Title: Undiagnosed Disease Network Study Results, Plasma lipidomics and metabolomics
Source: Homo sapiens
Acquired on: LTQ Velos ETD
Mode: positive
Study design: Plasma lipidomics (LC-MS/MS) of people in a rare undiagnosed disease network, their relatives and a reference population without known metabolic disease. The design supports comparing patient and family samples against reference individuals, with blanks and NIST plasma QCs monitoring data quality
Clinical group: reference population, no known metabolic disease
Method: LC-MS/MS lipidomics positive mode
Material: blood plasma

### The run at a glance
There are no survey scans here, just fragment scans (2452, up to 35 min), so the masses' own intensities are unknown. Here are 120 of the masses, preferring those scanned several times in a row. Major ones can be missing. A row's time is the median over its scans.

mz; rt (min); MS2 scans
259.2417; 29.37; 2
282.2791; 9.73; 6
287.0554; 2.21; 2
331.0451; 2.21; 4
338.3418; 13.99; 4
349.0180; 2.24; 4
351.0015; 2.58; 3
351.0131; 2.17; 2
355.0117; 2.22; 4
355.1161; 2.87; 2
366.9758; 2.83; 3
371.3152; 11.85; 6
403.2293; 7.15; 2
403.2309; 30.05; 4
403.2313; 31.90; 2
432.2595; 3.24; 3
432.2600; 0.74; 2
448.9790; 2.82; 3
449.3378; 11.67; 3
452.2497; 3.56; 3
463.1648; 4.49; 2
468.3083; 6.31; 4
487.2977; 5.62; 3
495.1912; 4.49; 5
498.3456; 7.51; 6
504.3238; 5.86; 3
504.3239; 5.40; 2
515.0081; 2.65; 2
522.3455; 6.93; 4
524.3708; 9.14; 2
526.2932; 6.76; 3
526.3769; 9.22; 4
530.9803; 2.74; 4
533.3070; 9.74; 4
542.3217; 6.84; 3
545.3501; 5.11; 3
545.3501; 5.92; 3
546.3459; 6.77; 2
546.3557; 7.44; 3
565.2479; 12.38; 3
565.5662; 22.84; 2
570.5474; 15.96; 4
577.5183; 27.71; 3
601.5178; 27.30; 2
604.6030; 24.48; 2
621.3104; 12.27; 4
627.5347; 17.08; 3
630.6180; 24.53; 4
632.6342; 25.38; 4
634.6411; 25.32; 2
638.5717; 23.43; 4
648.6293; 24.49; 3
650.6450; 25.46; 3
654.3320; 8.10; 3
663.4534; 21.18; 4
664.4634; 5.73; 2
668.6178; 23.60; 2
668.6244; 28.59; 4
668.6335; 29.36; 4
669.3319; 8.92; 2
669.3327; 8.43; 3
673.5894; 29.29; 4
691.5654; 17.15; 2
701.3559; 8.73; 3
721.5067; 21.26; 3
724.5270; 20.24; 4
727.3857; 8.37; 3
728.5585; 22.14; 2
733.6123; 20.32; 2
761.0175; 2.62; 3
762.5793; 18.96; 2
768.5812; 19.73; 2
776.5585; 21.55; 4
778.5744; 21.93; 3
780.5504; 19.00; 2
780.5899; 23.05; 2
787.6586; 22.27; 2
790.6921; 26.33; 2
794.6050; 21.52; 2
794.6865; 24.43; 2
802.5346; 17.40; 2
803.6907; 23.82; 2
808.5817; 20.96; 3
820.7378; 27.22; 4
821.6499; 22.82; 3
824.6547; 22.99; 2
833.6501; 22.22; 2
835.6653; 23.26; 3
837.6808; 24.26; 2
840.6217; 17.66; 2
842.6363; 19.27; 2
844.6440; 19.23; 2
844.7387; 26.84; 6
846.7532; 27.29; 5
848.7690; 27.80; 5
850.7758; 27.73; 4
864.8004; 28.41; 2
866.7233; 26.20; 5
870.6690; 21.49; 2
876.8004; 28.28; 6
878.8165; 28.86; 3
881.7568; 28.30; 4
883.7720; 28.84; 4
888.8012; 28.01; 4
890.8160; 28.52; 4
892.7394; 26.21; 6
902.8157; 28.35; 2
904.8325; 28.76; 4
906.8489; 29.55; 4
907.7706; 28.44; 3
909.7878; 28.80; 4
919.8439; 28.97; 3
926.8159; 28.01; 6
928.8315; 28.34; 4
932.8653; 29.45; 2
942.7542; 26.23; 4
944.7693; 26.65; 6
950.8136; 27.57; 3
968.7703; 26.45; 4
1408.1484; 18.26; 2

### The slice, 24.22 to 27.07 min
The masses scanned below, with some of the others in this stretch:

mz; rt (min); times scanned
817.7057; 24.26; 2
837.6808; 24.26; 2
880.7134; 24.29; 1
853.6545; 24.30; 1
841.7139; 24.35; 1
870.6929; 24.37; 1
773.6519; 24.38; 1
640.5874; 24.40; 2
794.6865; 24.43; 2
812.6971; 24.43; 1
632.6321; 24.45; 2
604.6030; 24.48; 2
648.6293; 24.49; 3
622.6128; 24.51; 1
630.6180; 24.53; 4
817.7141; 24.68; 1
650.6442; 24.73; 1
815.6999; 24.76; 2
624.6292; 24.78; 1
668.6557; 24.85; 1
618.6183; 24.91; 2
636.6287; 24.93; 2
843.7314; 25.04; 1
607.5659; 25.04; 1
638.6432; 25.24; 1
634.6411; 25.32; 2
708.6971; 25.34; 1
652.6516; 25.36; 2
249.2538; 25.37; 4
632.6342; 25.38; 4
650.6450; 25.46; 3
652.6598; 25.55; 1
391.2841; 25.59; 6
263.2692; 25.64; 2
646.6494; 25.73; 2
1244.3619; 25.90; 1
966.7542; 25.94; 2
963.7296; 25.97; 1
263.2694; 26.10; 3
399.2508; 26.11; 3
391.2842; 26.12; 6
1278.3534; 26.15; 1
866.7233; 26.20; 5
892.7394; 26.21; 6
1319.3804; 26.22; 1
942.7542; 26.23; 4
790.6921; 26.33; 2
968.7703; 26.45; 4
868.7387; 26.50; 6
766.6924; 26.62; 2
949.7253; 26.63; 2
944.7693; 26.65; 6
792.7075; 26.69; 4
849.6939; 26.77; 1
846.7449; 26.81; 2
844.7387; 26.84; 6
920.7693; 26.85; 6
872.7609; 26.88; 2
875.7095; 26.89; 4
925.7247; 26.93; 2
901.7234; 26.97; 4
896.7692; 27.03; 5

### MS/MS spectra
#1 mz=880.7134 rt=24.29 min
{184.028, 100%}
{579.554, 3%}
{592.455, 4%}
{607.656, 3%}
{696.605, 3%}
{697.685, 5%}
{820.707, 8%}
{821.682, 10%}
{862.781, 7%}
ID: Tentative composition C52H99NO7P+. A better scan would help confirm this. (p = 0.73).
Peak formulas, by exact mass: 821.682 C50H94O6P+ loss of C2H5NO; 697.685 C48H89O2+; 184.028 C8H9O3P+•

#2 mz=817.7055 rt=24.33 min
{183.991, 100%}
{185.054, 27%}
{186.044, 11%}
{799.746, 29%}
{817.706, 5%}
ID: Tentative composition C47H96N2O6P+. The selected precursor is its M+2 isotope peak.

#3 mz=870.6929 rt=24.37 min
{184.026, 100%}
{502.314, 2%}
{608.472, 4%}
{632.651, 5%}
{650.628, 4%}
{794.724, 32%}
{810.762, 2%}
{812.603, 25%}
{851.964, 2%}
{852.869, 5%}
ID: Tentative composition C50H97NO8P+. A better scan would help confirm this.

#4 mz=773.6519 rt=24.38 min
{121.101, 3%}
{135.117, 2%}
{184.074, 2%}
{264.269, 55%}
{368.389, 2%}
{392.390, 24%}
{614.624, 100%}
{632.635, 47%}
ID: Probably PE-Cer 42:1;O2, C44H89N2O6P, as [M+H]+. (p = 0.73).
Peak formulas, by exact mass: 632.635 C42H82NO2+; 614.624 C42H80NO+; 392.390 C26H50NO+; 264.269 C18H34N+

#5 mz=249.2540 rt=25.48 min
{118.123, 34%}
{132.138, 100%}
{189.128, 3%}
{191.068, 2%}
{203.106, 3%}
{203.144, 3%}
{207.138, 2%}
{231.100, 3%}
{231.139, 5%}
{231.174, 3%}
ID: By mass alone: 132.138 C7H18NO+, 118.123 C6H16NO+. No confident formula. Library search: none.

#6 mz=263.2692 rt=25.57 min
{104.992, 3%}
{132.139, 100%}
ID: Tentative composition C14H35N2O2+. (p = 0.74).
Peak formulas, by exact mass: 132.139 C7H18NO+

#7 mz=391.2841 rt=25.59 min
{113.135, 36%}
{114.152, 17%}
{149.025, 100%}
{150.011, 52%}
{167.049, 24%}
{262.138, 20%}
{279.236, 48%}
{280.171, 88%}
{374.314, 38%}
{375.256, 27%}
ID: Likely formula C24H38O4 ([M+H]+, ion C24H39O4+). Much of the strong signal is not assigned to this ion.

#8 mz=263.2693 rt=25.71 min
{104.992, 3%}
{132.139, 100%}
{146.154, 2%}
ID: Tentative composition C14H35N2O2+. (p = 0.74).
Peak formulas, by exact mass: 132.139 C7H18NO+

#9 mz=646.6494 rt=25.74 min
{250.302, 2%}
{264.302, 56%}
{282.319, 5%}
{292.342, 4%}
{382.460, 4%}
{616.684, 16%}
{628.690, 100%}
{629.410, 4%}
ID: The ion is C43H84NO2+. A better scan would help confirm this. Much of the strong signal is not assigned to this ion.

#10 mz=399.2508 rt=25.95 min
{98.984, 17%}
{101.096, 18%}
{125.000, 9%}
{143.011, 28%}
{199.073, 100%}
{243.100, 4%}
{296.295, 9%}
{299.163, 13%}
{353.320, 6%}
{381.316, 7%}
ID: [M+H]+ of C18H39O7P; probably Tri(butoxyethyl)phosphate, CCCCOCCOP(=O)(OCCOCCCC)OCCOCCCC or a near isomer. (p = 0.87). Class: Organic phosphoric acids and derivatives.
Peak formulas, by exact mass: 299.163 C12H28O6P+; 243.100 C8H20O6P+; 199.073 C6H16O5P+; 143.011 C2H8O5P+; 125.000 C2H6O4P+; 101.096 C6H13O+; 98.984 H4O4P+
Possible structures for C18H39O7P [M+H]+ (probability): 0.41 Tri(butoxyethyl)phosphate, CCCCOCCOP(=O)(OCCOCCCC)OCCOCCCC; 0.59 none of these

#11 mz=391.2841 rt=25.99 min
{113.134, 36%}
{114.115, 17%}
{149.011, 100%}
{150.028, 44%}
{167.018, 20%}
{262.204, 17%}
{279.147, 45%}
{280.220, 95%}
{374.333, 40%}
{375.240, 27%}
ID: Tentative composition C24H39O4+. Much of the strong signal is not assigned to this ion.

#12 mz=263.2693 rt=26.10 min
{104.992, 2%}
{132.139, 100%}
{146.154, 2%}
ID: Tentative composition C14H35N2O2+. (p = 0.74).
Peak formulas, by exact mass: 132.139 C7H18NO+

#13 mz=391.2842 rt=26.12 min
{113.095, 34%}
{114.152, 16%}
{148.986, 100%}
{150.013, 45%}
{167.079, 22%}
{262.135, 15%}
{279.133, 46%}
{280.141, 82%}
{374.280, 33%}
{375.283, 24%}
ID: Tentative composition C24H39O4+. Much of the strong signal is not assigned to this ion.

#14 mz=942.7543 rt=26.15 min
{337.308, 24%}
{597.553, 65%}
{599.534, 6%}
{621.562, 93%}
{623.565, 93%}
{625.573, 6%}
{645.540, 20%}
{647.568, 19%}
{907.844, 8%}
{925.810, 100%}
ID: Tentative composition C61H100NO6+.

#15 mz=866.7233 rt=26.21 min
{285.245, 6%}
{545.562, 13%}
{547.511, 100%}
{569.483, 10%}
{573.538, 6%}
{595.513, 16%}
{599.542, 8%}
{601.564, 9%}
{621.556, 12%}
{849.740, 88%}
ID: Tentative composition C55H96NO6+.

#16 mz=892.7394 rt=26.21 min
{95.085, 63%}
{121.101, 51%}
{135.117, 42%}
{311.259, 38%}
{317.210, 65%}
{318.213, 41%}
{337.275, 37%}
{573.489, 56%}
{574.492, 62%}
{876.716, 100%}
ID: The ion is C57H98NO6+. (p = 0.98). Class: Glycerolipids.
Peak formulas, by exact mass: 573.489 C37H65O4+; 337.275 C21H37O3+; 311.259 C19H35O3+; 135.117 C10H15+; 121.101 C9H13+; 95.085 C7H11+

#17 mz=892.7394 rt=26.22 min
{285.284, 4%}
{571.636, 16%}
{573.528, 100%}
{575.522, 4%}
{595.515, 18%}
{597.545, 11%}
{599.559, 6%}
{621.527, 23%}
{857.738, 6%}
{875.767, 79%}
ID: Tentative composition C57H98NO6+. (p = 0.77).
Peak formulas, by exact mass: 597.545 C37H73O5+; 573.528 C41H67N+•

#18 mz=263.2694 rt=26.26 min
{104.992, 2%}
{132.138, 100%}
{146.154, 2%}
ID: Tentative composition C14H35N2O2+. (p = 0.74).
Peak formulas, by exact mass: 132.138 C7H18NO+

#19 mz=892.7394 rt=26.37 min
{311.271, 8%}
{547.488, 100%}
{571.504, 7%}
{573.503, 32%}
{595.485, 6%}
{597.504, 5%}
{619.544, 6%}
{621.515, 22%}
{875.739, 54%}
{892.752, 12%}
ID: Tentative composition C57H98NO6+. A better scan would help confirm this. (p = 0.85).
Peak formulas, by exact mass: 875.739 C57H97NO5+•; 619.544 C43H71O2+; 573.503 C41H65O+; 547.488 C39H63O+

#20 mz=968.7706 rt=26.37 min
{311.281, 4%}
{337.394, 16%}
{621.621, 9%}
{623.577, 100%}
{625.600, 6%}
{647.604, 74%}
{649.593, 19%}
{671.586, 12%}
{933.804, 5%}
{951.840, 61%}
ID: Tentative composition C63H102NO6+.

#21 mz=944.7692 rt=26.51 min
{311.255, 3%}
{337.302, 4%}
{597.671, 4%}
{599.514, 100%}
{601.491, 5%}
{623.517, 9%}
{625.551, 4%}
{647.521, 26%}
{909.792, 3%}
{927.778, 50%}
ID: Tentative composition C61H102NO6+. (p = 0.80).
Peak formulas, by exact mass: 623.517 C45H67O+

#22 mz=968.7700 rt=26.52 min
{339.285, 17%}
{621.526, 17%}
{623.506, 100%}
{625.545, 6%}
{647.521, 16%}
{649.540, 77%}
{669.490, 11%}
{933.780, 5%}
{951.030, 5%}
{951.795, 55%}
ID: The ion is C63H102NO6+. (p = 0.98). Class: Glycerolipids. A better scan would help confirm this.
Peak formulas, by exact mass: 669.490 C45H65O4+; 649.540 C40H73O6+; 647.521 C47H67O+; 621.526 C42H69O3+

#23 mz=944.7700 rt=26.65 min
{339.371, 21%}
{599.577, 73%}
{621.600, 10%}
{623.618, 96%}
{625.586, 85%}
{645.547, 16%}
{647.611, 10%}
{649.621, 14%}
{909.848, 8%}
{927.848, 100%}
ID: Tentative composition C61H102NO6+.

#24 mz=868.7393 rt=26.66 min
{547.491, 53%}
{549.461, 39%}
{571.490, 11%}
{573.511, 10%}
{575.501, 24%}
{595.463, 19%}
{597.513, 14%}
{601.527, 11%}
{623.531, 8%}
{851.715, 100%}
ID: Likely formula C55H94O6 ([M+NH4]+, ion C55H98NO6+).

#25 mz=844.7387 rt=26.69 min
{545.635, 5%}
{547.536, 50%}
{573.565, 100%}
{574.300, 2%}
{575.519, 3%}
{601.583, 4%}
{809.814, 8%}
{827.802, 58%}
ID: The ion is C53H98NO6+. A better scan would help confirm this.

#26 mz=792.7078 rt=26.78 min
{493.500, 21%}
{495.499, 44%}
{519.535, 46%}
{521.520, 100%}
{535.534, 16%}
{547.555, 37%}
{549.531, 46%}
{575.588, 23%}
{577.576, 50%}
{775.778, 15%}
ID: The ion is C49H94NO6+. A better scan would help confirm this.

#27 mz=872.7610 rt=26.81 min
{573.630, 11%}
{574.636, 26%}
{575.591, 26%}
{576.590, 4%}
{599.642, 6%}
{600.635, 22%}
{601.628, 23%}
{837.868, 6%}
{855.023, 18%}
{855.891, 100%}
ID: The ion is C55H100NO6+. The selected precursor is its M+2 isotope peak.

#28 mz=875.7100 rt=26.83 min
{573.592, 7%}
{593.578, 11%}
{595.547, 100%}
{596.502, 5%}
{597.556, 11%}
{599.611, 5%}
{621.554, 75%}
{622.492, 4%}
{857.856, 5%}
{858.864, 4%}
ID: Tentative composition C55H96NaO6+.
Peak formulas, by exact mass: 595.547 C41H71O2+

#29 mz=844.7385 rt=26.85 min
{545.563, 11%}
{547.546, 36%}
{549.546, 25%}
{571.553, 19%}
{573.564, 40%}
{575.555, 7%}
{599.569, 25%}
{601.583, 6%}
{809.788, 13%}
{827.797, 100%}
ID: Tentative composition C53H98NO6+.

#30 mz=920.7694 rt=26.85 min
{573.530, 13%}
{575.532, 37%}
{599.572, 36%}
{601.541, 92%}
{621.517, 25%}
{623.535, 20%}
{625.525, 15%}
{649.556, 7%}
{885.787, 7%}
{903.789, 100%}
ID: Tentative composition C59H102NO6+.

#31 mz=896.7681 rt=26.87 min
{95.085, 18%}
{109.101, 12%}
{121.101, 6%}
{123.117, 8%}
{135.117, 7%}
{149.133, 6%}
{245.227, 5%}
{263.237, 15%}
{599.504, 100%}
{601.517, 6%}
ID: Lipid: TG 54:6 (C57H98O6, [M+NH4]+). Only the total of carbons and double bonds is known.
Peak formulas, by exact mass: 599.504 C39H67O4+; 263.237 C18H31O+; 245.227 C18H29+; 149.133 C11H17+; 135.117 C10H15+; 123.117 C9H15+; 121.101 C9H13+; 109.101 C8H13+; 95.085 C7H11+

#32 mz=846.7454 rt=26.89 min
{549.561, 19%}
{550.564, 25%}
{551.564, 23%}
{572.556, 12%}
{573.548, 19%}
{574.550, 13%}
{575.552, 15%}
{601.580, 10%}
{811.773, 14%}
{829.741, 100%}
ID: Tentative composition C53H98NO6+. The selected precursor is its M+2 isotope peak.

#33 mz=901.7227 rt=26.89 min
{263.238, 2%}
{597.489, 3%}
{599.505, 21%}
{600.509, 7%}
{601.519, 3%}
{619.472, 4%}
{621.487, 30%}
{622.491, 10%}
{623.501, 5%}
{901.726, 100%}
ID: Elutes with scan 31, and together they fit one molecule, C57H98O6, as [M+NH4]+ there and [M+Na]+ here. That would make the ion C57H98NaO6+.
Peak formulas, by exact mass: 901.726 C57H98NaO6+ precursor; 623.501 C39H68NaO4+; 599.505 C39H67O4+; 597.489 C39H65O4+; 263.238 C18H31O+

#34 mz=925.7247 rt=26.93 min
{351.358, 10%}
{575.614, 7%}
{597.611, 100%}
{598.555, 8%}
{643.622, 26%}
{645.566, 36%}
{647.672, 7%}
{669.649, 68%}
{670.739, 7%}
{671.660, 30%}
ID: The ion is C59H98NaO6+. A better scan would help confirm this.

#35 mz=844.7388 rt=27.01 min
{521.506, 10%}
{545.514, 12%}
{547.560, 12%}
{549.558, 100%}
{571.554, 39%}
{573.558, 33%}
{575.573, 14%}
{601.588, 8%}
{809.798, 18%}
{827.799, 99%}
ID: The ion is C53H98NO6+. A better scan would help confirm this.

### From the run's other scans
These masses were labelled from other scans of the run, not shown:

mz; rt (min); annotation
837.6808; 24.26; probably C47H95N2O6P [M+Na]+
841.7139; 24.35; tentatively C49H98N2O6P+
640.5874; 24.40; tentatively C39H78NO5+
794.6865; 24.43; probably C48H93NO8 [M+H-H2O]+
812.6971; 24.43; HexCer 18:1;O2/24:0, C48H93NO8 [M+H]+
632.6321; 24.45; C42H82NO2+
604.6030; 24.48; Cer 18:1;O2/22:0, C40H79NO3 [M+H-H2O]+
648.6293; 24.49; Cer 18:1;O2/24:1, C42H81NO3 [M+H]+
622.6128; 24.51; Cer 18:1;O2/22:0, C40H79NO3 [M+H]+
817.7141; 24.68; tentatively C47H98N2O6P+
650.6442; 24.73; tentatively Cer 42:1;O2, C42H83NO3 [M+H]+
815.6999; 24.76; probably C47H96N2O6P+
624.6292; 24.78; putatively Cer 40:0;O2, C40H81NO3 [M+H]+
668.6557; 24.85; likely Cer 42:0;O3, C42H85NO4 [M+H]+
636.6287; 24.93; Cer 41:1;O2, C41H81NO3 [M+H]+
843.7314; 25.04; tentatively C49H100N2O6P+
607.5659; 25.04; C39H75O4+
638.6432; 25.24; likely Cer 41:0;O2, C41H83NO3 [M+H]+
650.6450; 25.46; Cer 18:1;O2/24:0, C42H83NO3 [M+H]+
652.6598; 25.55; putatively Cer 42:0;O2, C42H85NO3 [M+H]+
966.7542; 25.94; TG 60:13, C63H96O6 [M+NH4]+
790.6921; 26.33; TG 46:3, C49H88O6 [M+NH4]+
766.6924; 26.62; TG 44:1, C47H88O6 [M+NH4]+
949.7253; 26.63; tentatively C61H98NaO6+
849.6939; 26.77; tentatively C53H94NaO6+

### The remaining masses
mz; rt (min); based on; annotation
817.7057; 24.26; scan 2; perhaps an isotope peak of C47H96N2O6P+
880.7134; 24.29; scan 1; tentatively C52H99NO7P+
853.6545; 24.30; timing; probably [M+K]+ of the molecule that gives 837.6808 (C47H95N2O6P)
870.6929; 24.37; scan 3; tentatively C50H97NO8P+
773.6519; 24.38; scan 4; likely PE-Cer 42:1;O2, C44H89N2O6P [M+H]+
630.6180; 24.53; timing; probably [M+H-H2O]+ of the molecule that gives 648.6293 (Cer 18:1;O2/24:1)
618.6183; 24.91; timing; probably [M+H-H2O]+ of the molecule that gives 636.6287 (Cer 41:1;O2)
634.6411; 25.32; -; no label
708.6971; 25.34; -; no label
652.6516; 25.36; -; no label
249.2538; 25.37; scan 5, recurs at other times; no label (perhaps background, or a peak's tail)
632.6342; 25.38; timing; probably [M+H-H2O]+ of the molecule that gives 650.6450 (Cer 18:1;O2/24:0)
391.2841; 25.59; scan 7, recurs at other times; probably C24H38O4 [M+H]+ (the spectrum may be mixed) (perhaps background, or a peak's tail)
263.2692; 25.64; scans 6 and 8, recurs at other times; tentatively C14H35N2O2+ (perhaps background, or a peak's tail)
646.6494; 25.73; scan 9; probably C43H84NO2+ (the spectrum may be mixed)
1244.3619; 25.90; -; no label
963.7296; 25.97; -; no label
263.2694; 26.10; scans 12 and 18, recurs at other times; tentatively C14H35N2O2+ (perhaps background, or a peak's tail)
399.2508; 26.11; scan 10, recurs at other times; likely Tri(butoxyethyl)phosphate or an isomer, C18H39O7P [M+H]+, usually a lab contaminant (perhaps background, or a peak's tail)
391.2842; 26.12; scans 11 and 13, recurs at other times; tentatively C24H39O4+ (the spectrum may be mixed) (perhaps background, or a peak's tail)
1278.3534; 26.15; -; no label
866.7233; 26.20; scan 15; tentatively C55H96NO6+
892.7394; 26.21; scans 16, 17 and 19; C57H98NO6+
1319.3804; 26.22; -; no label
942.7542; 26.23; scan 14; tentatively C61H100NO6+
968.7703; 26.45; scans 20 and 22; tentatively C63H102NO6+
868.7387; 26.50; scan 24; probably C55H94O6 [M+NH4]+
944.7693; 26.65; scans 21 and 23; tentatively C61H102NO6+
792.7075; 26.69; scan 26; probably C49H94NO6+
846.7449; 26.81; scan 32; perhaps an isotope peak of C53H98NO6+
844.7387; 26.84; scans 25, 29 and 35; probably C53H98NO6+
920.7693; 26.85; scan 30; tentatively C59H102NO6+
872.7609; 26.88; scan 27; perhaps an isotope peak of C55H100NO6+
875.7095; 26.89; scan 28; tentatively C55H96NaO6+
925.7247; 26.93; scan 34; probably C59H98NaO6+
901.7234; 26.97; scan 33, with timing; probably [M+Na]+ of the molecule that gives 896.7692 (TG 54:6)
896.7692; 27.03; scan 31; TG 54:6, C57H98O6 [M+NH4]+

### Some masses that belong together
- At 24.26 min, 2 masses probably come from one molecule, C47H95N2O6P: 837.6808 [M+Na]+ and 853.6545 [M+K]+.
- At 24.49 min, 2 masses probably come from one molecule, Cer 18:1;O2/24:1 (C42H81NO3): 648.6293 [M+H]+ and 630.6180 [M+H-H2O]+.
- At 24.93 min, 2 masses probably come from one molecule, Cer 41:1;O2 (C41H81NO3): 636.6287 [M+H]+ and 618.6183 [M+H-H2O]+.
- At 25.46 min, 2 masses probably come from one molecule, Cer 18:1;O2/24:0 (C42H83NO3): 650.6450 [M+H]+ and 632.6342 [M+H-H2O]+.
- At 27.03 min, 2 masses probably come from one molecule, TG 54:6 (C57H98O6): 896.7692 [M+NH4]+ and 901.7234 [M+Na]+.